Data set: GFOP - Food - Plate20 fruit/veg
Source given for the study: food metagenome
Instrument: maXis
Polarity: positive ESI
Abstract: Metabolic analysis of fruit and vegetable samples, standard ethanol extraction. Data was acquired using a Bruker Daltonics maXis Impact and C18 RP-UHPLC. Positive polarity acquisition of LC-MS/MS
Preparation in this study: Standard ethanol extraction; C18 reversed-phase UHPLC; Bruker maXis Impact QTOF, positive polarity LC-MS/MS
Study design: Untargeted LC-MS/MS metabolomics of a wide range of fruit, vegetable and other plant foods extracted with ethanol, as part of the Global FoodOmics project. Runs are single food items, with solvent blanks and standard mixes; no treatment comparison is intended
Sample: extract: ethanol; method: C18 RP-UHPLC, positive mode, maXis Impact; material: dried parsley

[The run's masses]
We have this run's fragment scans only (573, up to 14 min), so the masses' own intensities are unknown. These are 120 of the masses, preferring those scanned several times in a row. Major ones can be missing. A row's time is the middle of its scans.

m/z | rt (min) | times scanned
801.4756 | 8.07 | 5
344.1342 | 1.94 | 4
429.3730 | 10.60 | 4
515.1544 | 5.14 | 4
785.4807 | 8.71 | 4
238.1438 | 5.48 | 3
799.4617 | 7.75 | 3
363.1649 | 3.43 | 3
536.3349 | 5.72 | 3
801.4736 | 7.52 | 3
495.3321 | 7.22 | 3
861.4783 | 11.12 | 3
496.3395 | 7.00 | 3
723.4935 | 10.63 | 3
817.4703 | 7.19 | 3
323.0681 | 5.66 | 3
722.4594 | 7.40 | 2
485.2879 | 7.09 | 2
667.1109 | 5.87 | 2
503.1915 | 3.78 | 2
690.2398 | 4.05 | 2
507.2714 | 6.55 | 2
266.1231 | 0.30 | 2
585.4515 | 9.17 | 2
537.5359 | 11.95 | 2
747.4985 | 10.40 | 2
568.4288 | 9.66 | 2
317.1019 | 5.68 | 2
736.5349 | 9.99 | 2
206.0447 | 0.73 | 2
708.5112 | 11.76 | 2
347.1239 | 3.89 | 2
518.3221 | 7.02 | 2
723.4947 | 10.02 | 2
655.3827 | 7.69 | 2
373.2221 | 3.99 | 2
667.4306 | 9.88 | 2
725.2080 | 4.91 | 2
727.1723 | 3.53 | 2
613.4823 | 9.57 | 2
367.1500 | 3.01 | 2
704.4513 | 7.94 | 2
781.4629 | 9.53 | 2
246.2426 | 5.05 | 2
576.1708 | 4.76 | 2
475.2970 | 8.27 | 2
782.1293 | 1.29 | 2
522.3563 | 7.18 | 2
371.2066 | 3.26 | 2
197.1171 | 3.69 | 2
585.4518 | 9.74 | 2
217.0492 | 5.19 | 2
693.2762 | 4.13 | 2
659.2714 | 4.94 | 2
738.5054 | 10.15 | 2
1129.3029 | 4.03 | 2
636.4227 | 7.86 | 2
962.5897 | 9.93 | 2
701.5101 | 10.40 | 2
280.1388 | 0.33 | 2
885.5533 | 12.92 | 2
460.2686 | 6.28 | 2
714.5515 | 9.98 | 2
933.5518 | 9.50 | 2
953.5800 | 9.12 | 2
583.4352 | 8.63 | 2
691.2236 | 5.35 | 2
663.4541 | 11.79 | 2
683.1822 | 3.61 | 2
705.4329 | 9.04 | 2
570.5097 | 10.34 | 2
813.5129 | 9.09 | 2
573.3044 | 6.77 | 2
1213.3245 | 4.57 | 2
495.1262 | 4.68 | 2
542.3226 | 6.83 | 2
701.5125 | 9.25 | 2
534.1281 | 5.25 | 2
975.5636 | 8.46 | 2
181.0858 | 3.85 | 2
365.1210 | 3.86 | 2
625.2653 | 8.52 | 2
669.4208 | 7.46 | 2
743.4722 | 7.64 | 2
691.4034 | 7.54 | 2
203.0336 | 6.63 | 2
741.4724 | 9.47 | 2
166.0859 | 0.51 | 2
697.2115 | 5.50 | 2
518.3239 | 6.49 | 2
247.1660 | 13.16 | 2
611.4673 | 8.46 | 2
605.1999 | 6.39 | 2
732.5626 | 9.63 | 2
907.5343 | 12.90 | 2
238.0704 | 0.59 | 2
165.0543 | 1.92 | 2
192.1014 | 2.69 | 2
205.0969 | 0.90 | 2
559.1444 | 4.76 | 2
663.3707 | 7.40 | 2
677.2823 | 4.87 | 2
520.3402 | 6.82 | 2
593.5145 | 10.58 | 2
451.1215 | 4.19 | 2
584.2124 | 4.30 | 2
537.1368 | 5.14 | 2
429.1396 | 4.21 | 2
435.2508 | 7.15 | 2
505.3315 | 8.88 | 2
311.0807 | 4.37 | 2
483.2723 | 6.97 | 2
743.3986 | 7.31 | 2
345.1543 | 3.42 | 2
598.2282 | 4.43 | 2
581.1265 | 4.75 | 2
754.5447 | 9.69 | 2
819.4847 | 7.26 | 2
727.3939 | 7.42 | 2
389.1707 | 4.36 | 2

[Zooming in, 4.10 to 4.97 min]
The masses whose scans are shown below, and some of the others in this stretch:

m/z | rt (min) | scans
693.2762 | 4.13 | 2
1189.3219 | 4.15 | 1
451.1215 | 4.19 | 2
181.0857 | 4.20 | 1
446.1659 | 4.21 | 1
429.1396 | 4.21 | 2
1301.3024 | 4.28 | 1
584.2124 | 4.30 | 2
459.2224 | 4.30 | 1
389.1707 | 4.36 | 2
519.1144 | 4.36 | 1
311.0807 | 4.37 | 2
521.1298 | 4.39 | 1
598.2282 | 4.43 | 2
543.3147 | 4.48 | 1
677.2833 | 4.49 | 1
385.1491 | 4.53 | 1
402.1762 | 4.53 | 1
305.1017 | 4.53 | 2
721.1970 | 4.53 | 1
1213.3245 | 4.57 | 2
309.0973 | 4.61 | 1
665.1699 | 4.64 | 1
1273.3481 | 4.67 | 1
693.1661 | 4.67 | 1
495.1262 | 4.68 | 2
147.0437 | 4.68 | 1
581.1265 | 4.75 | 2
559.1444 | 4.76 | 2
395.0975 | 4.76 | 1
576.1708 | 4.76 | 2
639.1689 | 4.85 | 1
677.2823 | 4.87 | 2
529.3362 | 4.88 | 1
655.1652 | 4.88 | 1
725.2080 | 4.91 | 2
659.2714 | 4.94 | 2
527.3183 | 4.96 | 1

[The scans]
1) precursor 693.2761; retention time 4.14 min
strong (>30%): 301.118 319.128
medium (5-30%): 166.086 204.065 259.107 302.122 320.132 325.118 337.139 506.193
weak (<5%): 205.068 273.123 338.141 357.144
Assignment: Assigned product ions: 337.139 C16H21N2O6+, 325.118 C18H17N2O4+, 319.128 C16H19N2O5+, 301.118 C16H17N2O4+, 259.107 C14H15N2O3+, 204.065 C11H10NO3+. Ion C35H41N4O11+, likely [M+H]+ of C35H40N4O11; structure open. (p = 0.73). Class: Tetrapyrroles and derivatives.
Chance of each structure for C35H40N4O11 [M+H]+:
- COC(=O)C1C(=O)c2c([nH]c(Cc3[nH]c(C=O)c(C)c3CCO)c2C)C1c1[nH]c(C=C2NC(=O)C(C(O)CO)=C2CO)c(C)c1CCC(=O)O (in silico): 0.11
- something else: 0.89

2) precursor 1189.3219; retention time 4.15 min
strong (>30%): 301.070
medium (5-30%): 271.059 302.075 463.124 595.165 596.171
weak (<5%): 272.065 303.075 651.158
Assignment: Ion formula C54H61O30+; adduct and structure open. (p = 0.95)

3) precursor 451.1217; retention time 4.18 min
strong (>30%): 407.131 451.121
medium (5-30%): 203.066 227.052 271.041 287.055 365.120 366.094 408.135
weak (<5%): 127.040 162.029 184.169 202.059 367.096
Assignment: Assigned product ions: 407.131 C18H24NaO9+, 271.041 C9H12NaO8+, 203.066 C10H12NaO3+. Ion C19H24NaO11+, likely [M+Na]+ of C19H24O11; structure open. (p = 0.92) Class: Organooxygen compounds.

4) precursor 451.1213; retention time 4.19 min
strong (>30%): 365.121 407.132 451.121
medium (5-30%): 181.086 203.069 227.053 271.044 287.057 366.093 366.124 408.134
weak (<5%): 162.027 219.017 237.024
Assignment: Ion C19H24NaO11+, likely [M+Na]+ of C19H24O11; structure open. (p = 0.92) Class: Organooxygen compounds.

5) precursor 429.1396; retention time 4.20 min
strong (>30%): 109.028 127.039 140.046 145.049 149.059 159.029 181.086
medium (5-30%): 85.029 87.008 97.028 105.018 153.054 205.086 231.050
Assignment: Comes out with scan 3, and the two masses fit one molecule, C19H24O11, as [M+Na]+ there and [M+H]+ here. So this ion is probably C19H25O11+.

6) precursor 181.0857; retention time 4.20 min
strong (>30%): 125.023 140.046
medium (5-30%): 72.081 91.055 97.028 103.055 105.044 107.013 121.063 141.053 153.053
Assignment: Assigned product ions: 125.023 C6H5O3+, 103.055 C8H7+, 97.028 C5H5O2+. Ion C10H13O3+, likely [M+H]+ of C10H12O3; structure open. (p = 0.98)

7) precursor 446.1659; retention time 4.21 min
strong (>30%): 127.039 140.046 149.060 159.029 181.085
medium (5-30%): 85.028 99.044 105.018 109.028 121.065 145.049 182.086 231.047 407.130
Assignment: Appears at about the same time as scan 3, and the two masses fit one molecule, C19H24O11, as [M+Na]+ there and [M+NH4]+ here. So this ion is probably C19H28NO11+.
Chance of each structure for C19H24O11 [M+NH4]+:
- C=CCc1cc(OC)c(O)c(OC2OC(COC(=O)CC(=O)O)C(O)C(O)C2O)c1 (in silico): 0.11
- something else: 0.89

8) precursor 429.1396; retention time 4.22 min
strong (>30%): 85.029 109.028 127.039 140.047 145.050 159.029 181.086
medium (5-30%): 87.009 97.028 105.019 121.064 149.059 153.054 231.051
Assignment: Elutes with scan 3, and the two masses fit one molecule, C19H24O11, as [M+Na]+ there and [M+H]+ here. The ion is then C19H25O11+.

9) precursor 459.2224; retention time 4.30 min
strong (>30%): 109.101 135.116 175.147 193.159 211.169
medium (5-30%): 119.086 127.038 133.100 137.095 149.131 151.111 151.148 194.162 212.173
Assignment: Fragment formulas: 211.169 C13H23O2+, 193.159 C13H21O+, 135.116 C10H15+. [M+H]+ of C22H34O10; a weak lead is CC1=CC(=O)CC(C)(C)C1CCC(C)OC1OC(COC(=O)CC(=O)O)C(O)C(O)C1O or something close to it. (p = 0.68) Class: Fatty Acyls.

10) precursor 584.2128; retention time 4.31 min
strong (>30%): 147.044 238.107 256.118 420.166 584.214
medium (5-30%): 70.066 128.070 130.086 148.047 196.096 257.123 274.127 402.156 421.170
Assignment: Fragments: 420.166 C21H26NO8+, 256.118 C12H18NO5+, 238.107 C12H16NO4+, 147.044 C9H7O2+. Ion C30H34NO11+, likely [M+H]+ of C30H33NO11; structure open. (p = 0.76)

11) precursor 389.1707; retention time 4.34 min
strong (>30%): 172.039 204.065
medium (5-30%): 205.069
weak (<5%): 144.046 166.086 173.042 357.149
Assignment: Assigned product ions: 204.065 C11H10NO3+, 172.039 C10H6NO2+. Ion C20H25N2O6+, likely [M+H]+ of C20H24N2O6; structure open. (p = 0.73)

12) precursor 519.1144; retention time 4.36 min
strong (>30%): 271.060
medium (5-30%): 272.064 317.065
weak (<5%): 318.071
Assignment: Peaks explained: 317.065 C16H13O7+, 271.060 C15H11O5+. Likely O=C(O)CC(=O)OCC1OC(Oc2cc(O)c3c(=O)cc(-c4ccc(O)cc4)oc3c2)C(O)C(O)C1O or a close isomer (C24H22O13, [M+H]+). (p = 0.81)

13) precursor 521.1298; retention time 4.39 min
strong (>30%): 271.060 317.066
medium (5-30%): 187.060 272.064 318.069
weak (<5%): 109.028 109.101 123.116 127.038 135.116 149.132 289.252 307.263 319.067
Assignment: Peaks explained: 317.066 C16H13O7+, 271.060 C15H11O5+. Ion C24H25O13+, likely [M+H]+ of C24H24O13; structure open. (p = 0.71)

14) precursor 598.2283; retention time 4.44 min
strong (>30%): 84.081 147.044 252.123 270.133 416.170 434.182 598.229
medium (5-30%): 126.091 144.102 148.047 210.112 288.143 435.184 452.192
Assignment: Fragments: 434.182 C22H28NO8+, 252.123 C13H18NO4+, 147.044 C9H7O2+, 84.081 C5H10N+. Ion C31H36NO11+, likely [M+H]+ of C31H35NO11; structure open. (p = 0.80)

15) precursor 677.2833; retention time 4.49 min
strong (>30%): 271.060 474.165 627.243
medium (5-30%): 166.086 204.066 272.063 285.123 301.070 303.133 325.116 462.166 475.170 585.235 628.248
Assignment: Assigned ions: 627.243 C34H35N4O8+, 474.165 C26H24N3O6+, 325.116 C18H17N2O4+. Ion C35H41N4O10+, likely [M+H]+ of C35H40N4O10; structure open. (p = 0.94).
Chance of each structure for C35H40N4O10 [M+H]+:
- Ep-PxB-3, COC(=O)C1C(=O)c2c([nH]c(Cc3[nH]c(C=O)c(C)c3CCO)c2C)C1c1[nH]c(C=C2NC(=O)C(C(O)CO)=C2C)c(C)c1CCC(=O)O (in silico): 0.11
- something else: 0.89

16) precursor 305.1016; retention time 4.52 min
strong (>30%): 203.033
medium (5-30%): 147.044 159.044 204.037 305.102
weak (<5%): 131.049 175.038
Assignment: Assigned product ions: 203.033 C11H7O4+, 159.044 C10H7O2+, 147.044 C9H7O2+, 131.049 C9H7O+. Oxypeucedanin, C16H16O6, [M+H]+, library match (level 2). SMILES CC(C)(O)C(O)COc1c2ccoc2cc2oc(=O)ccc12. (Phenylpropanoids and polyketides > Coumarins and derivatives)

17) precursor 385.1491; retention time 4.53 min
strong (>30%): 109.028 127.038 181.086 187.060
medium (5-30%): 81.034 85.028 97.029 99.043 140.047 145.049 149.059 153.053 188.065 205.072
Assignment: Assigned ions: 187.060 C8H11O5+, 127.038 C6H7O3+. Ion C18H25O9+, likely [M+H]+ of C18H24O9; structure open. (p = 0.98)

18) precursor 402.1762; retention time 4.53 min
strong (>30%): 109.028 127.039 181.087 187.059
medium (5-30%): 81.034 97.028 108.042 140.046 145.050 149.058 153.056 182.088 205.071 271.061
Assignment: Appears at about the same time as scan 17, and the two masses fit one molecule, C18H24O9, as [M+H]+ there and [M+NH4]+ here. That would make the ion C18H28NO9+.

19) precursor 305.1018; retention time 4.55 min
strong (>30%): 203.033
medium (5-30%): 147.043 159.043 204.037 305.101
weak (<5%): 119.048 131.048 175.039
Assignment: Fragments: 203.033 C11H7O4+, 147.043 C9H7O2+. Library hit: Oxypeucedanin; C16H16O6; [M+H]+; CC(C)(O)C(O)COc1c2ccoc2cc2oc(=O)ccc12. A positional isomer or stereoisomer could give the same spectrum.

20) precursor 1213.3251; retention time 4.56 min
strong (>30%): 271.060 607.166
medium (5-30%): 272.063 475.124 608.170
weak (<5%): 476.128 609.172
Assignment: Peaks explained: 475.124 C23H23O11+, 271.060 C15H11O5+. Ion formula C56H61O30+; adduct and structure open. (p = 0.99)

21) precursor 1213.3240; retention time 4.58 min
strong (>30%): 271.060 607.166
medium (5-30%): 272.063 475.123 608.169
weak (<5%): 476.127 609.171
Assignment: Fragment formulas: 475.123 C23H23O11+, 271.060 C15H11O5+. Ion formula C56H61O30+; adduct and structure open. (p = 0.99)

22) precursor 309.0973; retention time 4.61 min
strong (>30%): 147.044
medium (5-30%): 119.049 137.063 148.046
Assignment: Fragment formulas: 147.044 C9H7O2+, 119.049 C8H7O+. [M+H-H2O]+ of C15H18O8; a weak lead is O=C(C=Cc1ccc(O)cc1)OC1C(O)OC(CO)C(O)C1O or something close to it. (p = 0.51)

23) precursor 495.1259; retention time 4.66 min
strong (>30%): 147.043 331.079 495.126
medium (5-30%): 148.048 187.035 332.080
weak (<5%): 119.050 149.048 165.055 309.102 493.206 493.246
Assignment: Assigned ions: 187.035 C9H8NaO3+, 165.055 C9H9O3+, 147.043 C9H7O2+. Ion C24H24NaO10+, likely [M+Na]+ of C24H24O10; structure open. (p = 0.99). Class: Cinnamic acids and derivatives.
Chance of each structure for C24H24O10 [M+Na]+:
- O=C(C=Cc1ccc(O)cc1)OC1OC(CO)C(O)C(OC(=O)C=Cc2ccc(O)cc2)C1O (in silico): 0.09
- O=C(C=Cc1ccc(O)cc1)OC1OC(CO)C(O)C(O)C1OC(=O)C=Cc1ccc(O)cc1 (in silico): 0.08
- O=C(C=Cc1ccc(O)cc1)OCC1OC(OC(=O)C=Cc2ccc(O)cc2)C(O)C(O)C1O: 0.08
- O=C(C=Cc1ccc(O)cc1)OC1OC(CO)C(OC(=O)C=Cc2ccc(O)cc2)C(O)C1O: 0.08
- O=CC(OC(=O)C=Cc1ccc(O)cc1)C(OC(=O)C=Cc1ccc(O)cc1)C(O)C(O)CO: 0.04
- something else: 0.63

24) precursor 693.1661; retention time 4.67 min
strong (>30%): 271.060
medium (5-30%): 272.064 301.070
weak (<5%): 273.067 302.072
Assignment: Fragment formulas: 301.070 C16H13O6+, 271.060 C15H11O5+. Ion formula probably C31H33O18+. (p = 0.53)

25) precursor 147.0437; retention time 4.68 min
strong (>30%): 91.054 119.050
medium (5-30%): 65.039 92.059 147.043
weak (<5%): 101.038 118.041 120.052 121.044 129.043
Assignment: Assigned product ions: 119.050 C8H7O+, 91.054 C7H7+, 65.039 C5H5+. Ion formula C9H7O2+; adduct and structure open. Possibly formed in the source. (p = 1.00)

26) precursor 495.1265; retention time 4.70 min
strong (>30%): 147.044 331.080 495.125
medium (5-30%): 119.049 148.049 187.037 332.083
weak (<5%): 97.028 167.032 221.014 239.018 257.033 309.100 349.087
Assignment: Assigned product ions: 187.037 C9H8NaO3+, 147.044 C9H7O2+, 119.049 C8H7O+. Ion C24H24NaO10+, likely [M+Na]+ of C24H24O10; structure open. (p = 0.99). Class: Cinnamic acids and derivatives.
Chance of each structure for C24H24O10 [M+Na]+:
- O=C(C=Cc1ccc(O)cc1)OC1OC(CO)C(O)C(OC(=O)C=Cc2ccc(O)cc2)C1O (in silico): 0.09
- O=C(C=Cc1ccc(O)cc1)OC1OC(CO)C(O)C(O)C1OC(=O)C=Cc1ccc(O)cc1 (in silico): 0.08
- O=C(C=Cc1ccc(O)cc1)OCC1OC(OC(=O)C=Cc2ccc(O)cc2)C(O)C(O)C1O: 0.08
- O=C(C=Cc1ccc(O)cc1)OC1OC(CO)C(OC(=O)C=Cc2ccc(O)cc2)C(O)C1O: 0.08
- O=CC(OC(=O)C=Cc1ccc(O)cc1)C(OC(=O)C=Cc1ccc(O)cc1)C(O)C(O)CO: 0.04
- something else: 0.63

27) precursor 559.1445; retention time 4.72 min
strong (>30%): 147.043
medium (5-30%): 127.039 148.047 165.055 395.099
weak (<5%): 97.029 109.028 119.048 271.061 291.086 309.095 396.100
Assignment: Fragment formulas: 395.099 C18H19O10+, 147.043 C9H7O2+. Ion C27H27O13+, likely [M+H]+ of C27H26O13; structure open. (p = 0.93).
Chance of each structure for C27H26O13 [M+H]+:
- O=C(O)CC(=O)OCC1OC(OC(=O)C=Cc2ccc(O)cc2)C(O)C(OC(=O)C=Cc2ccc(O)cc2)C1O (in silico): 0.17
- O=C(O)CC(=O)OCC1OC(OC(=O)C=Cc2ccc(O)cc2)C(OC(=O)C=Cc2ccc(O)cc2)C(O)C1O (in silico): 0.03
- something else: 0.80

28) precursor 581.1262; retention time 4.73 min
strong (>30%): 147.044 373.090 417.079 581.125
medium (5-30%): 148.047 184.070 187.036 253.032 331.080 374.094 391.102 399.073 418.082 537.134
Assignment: Comes out with scan 27, and together they fit one molecule, C27H26O13, as [M+H]+ there and [M+Na]+ here. So this ion is probably C27H26NaO13+.
Chance of each structure for C27H26O13 [M+Na]+:
- O=C(O)CC(=O)OCC1OC(OC(=O)C=Cc2ccc(O)cc2)C(O)C(OC(=O)C=Cc2ccc(O)cc2)C1O (in silico): 0.09
- O=C(O)CC(=O)OCC1OC(OC(=O)C=Cc2ccc(O)cc2)C(OC(=O)C=Cc2ccc(O)cc2)C(O)C1O (in silico): 0.06
- O=C(O)CC(=O)OCC1OC(OC(=O)C=Cc2ccc(O)cc2)C(O)C(O)C1OC(=O)C=Cc1ccc(O)cc1 (in silico): 0.03
- something else: 0.82

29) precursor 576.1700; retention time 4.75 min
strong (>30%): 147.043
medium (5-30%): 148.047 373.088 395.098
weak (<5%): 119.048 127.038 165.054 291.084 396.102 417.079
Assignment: Comes out with scan 27, and together they fit one molecule, C27H26O13, as [M+H]+ there and [M+NH4]+ here. So this ion is probably C27H30NO13+.
Chance of each structure for C27H26O13 [M+NH4]+:
- O=C(O)CC(=O)OCC1OC(OC(=O)C=Cc2ccc(O)cc2)C(O)C(OC(=O)C=Cc2ccc(O)cc2)C1O (in silico): 0.13
- O=C(O)CC(=O)OCC1OC(OC(=O)C=Cc2ccc(O)cc2)C(OC(=O)C=Cc2ccc(O)cc2)C(O)C1O (in silico): 0.04
- something else: 0.83

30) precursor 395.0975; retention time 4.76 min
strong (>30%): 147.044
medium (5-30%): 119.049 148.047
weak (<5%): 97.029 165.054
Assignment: Ion formula probably C18H19O10+. (p = 0.85)

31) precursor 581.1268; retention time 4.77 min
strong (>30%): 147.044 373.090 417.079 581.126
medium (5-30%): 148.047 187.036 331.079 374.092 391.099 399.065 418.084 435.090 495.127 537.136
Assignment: Comes out with scan 27, and together they fit one molecule, C27H26O13, as [M+H]+ there and [M+Na]+ here. So this ion is probably C27H26NaO13+.
Chance of each structure for C27H26O13 [M+Na]+:
- O=C(O)CC(=O)OCC1OC(OC(=O)C=Cc2ccc(O)cc2)C(O)C(OC(=O)C=Cc2ccc(O)cc2)C1O (in silico): 0.09
- O=C(O)CC(=O)OCC1OC(OC(=O)C=Cc2ccc(O)cc2)C(OC(=O)C=Cc2ccc(O)cc2)C(O)C1O (in silico): 0.06
- O=C(O)CC(=O)OCC1OC(OC(=O)C=Cc2ccc(O)cc2)C(O)C(O)C1OC(=O)C=Cc1ccc(O)cc1 (in silico): 0.03
- something else: 0.82

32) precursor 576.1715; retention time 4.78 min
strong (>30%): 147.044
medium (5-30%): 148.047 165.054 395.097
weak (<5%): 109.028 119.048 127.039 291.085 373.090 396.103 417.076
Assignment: Appears at about the same time as scan 27, and together they fit one molecule, C27H26O13, as [M+H]+ there and [M+NH4]+ here. That would make the ion C27H30NO13+.
Chance of each structure for C27H26O13 [M+NH4]+:
- O=C(O)CC(=O)OCC1OC(OC(=O)C=Cc2ccc(O)cc2)C(O)C(OC(=O)C=Cc2ccc(O)cc2)C1O (in silico): 0.13
- O=C(O)CC(=O)OCC1OC(OC(=O)C=Cc2ccc(O)cc2)C(OC(=O)C=Cc2ccc(O)cc2)C(O)C1O (in silico): 0.04
- something else: 0.83

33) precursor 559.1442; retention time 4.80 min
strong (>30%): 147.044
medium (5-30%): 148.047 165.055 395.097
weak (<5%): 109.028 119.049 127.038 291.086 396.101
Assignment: Fragment formulas: 395.097 C18H19O10+, 165.055 C9H9O3+, 147.044 C9H7O2+. Ion C27H27O13+, likely [M+H]+ of C27H26O13; structure open. (p = 0.93).
Chance of each structure for C27H26O13 [M+H]+:
- O=C(O)CC(=O)OCC1OC(OC(=O)C=Cc2ccc(O)cc2)C(O)C(OC(=O)C=Cc2ccc(O)cc2)C1O (in silico): 0.17
- O=C(O)CC(=O)OCC1OC(OC(=O)C=Cc2ccc(O)cc2)C(OC(=O)C=Cc2ccc(O)cc2)C(O)C1O (in silico): 0.03
- something else: 0.80

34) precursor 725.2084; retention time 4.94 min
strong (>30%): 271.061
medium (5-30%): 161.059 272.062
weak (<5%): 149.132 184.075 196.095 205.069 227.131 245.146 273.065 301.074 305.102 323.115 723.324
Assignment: Assigned ions: 271.061 C15H11O5+, 205.069 C8H13O6+, 161.059 C10H9O2+. Ion formula probably C36H37O16+. (p = 0.51).
Chance of each structure for C36H37O16 [M]+:
- Pelargonidin 3-(4'''-p-coumarylrutinoside), CC1OC(OCC2OC(Oc3cc4c(O)cc(O)cc4[o+]c3-c3ccc(O)cc3)C(O)C(O)C2O)C(O)C(O)C1OC(=O)C=Cc1ccc(O)cc1: 0.16
- something else: 0.84

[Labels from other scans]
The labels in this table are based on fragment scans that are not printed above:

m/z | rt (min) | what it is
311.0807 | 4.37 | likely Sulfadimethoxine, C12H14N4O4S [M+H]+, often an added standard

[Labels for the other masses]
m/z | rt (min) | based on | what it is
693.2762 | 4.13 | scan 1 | probably C35H40N4O11 [M+H]+
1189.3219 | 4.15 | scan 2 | C54H61O30+
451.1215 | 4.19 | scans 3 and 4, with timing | probably [M+Na]+ of the molecule that gives 429.1396 (C19H24O11)
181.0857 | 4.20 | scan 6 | probably C10H12O3 [M+H]+
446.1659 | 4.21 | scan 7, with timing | probably [M+NH4]+ of the molecule that gives 429.1396 (C19H24O11)
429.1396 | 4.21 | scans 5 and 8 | probably C19H24O11 [M+H]+
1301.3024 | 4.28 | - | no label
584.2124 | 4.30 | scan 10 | probably C30H33NO11 [M+H]+
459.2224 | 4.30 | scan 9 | tentatively CC1=CC(=O)CC(C)(C)C1CCC(C)OC1OC(COC(=O)CC(=O)O)C(O)C(O)C1O or an isomer, C22H34O10 [M+H]+
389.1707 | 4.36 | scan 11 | probably C20H24N2O6 [M+H]+
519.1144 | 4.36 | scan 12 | likely O=C(O)CC(=O)OCC1OC(Oc2cc(O)c3c(=O)cc(-c4ccc(O)cc4)oc3c2)C(O)C(O)C1O or an isomer, C24H22O13 [M+H]+
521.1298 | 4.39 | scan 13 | probably C24H24O13 [M+H]+
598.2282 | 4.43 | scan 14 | probably C31H35NO11 [M+H]+
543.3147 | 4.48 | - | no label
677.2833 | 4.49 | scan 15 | probably C35H40N4O10 [M+H]+
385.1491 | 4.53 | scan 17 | probably C18H24O9 [M+H]+
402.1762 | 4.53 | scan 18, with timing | probably [M+NH4]+ of the molecule that gives 385.1491 (C18H24O9)
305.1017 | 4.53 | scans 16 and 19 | putatively Oxypeucedanin, C16H16O6 [M+H]+
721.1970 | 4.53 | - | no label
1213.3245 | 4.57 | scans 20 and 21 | C56H61O30+
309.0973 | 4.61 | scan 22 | tentatively O=C(C=Cc1ccc(O)cc1)OC1C(O)OC(CO)C(O)C1O or an isomer, C15H18O8 [M+H-H2O]+
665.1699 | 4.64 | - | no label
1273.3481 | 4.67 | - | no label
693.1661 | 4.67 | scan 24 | tentatively C31H33O18+
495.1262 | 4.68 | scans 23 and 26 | probably C24H24O10 [M+Na]+
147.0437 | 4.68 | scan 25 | C9H7O2+
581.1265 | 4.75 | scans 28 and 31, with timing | probably [M+Na]+ of the molecule that gives 559.1444 (C27H26O13)
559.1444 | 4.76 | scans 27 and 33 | probably C27H26O13 [M+H]+
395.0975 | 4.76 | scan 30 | tentatively C18H19O10+
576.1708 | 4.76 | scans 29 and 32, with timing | probably [M+NH4]+ of the molecule that gives 559.1444 (C27H26O13)
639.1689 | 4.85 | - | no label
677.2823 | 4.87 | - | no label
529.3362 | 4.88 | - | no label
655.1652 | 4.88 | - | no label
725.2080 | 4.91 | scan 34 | tentatively C36H37O16+
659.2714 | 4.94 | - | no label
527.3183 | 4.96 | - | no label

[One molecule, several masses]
- At 4.21 min, 3 masses probably come from one molecule, C19H24O11: 429.1396 [M+H]+, 451.1215 [M+Na]+ and 446.1659 [M+NH4]+.
- At 4.53 min, 2 masses probably come from one molecule, C18H24O9: 385.1491 [M+H]+ and 402.1762 [M+NH4]+.
- At 4.76 min, 3 masses probably come from one molecule, C27H26O13: 559.1444 [M+H]+, 581.1265 [M+Na]+ and 576.1708 [M+NH4]+.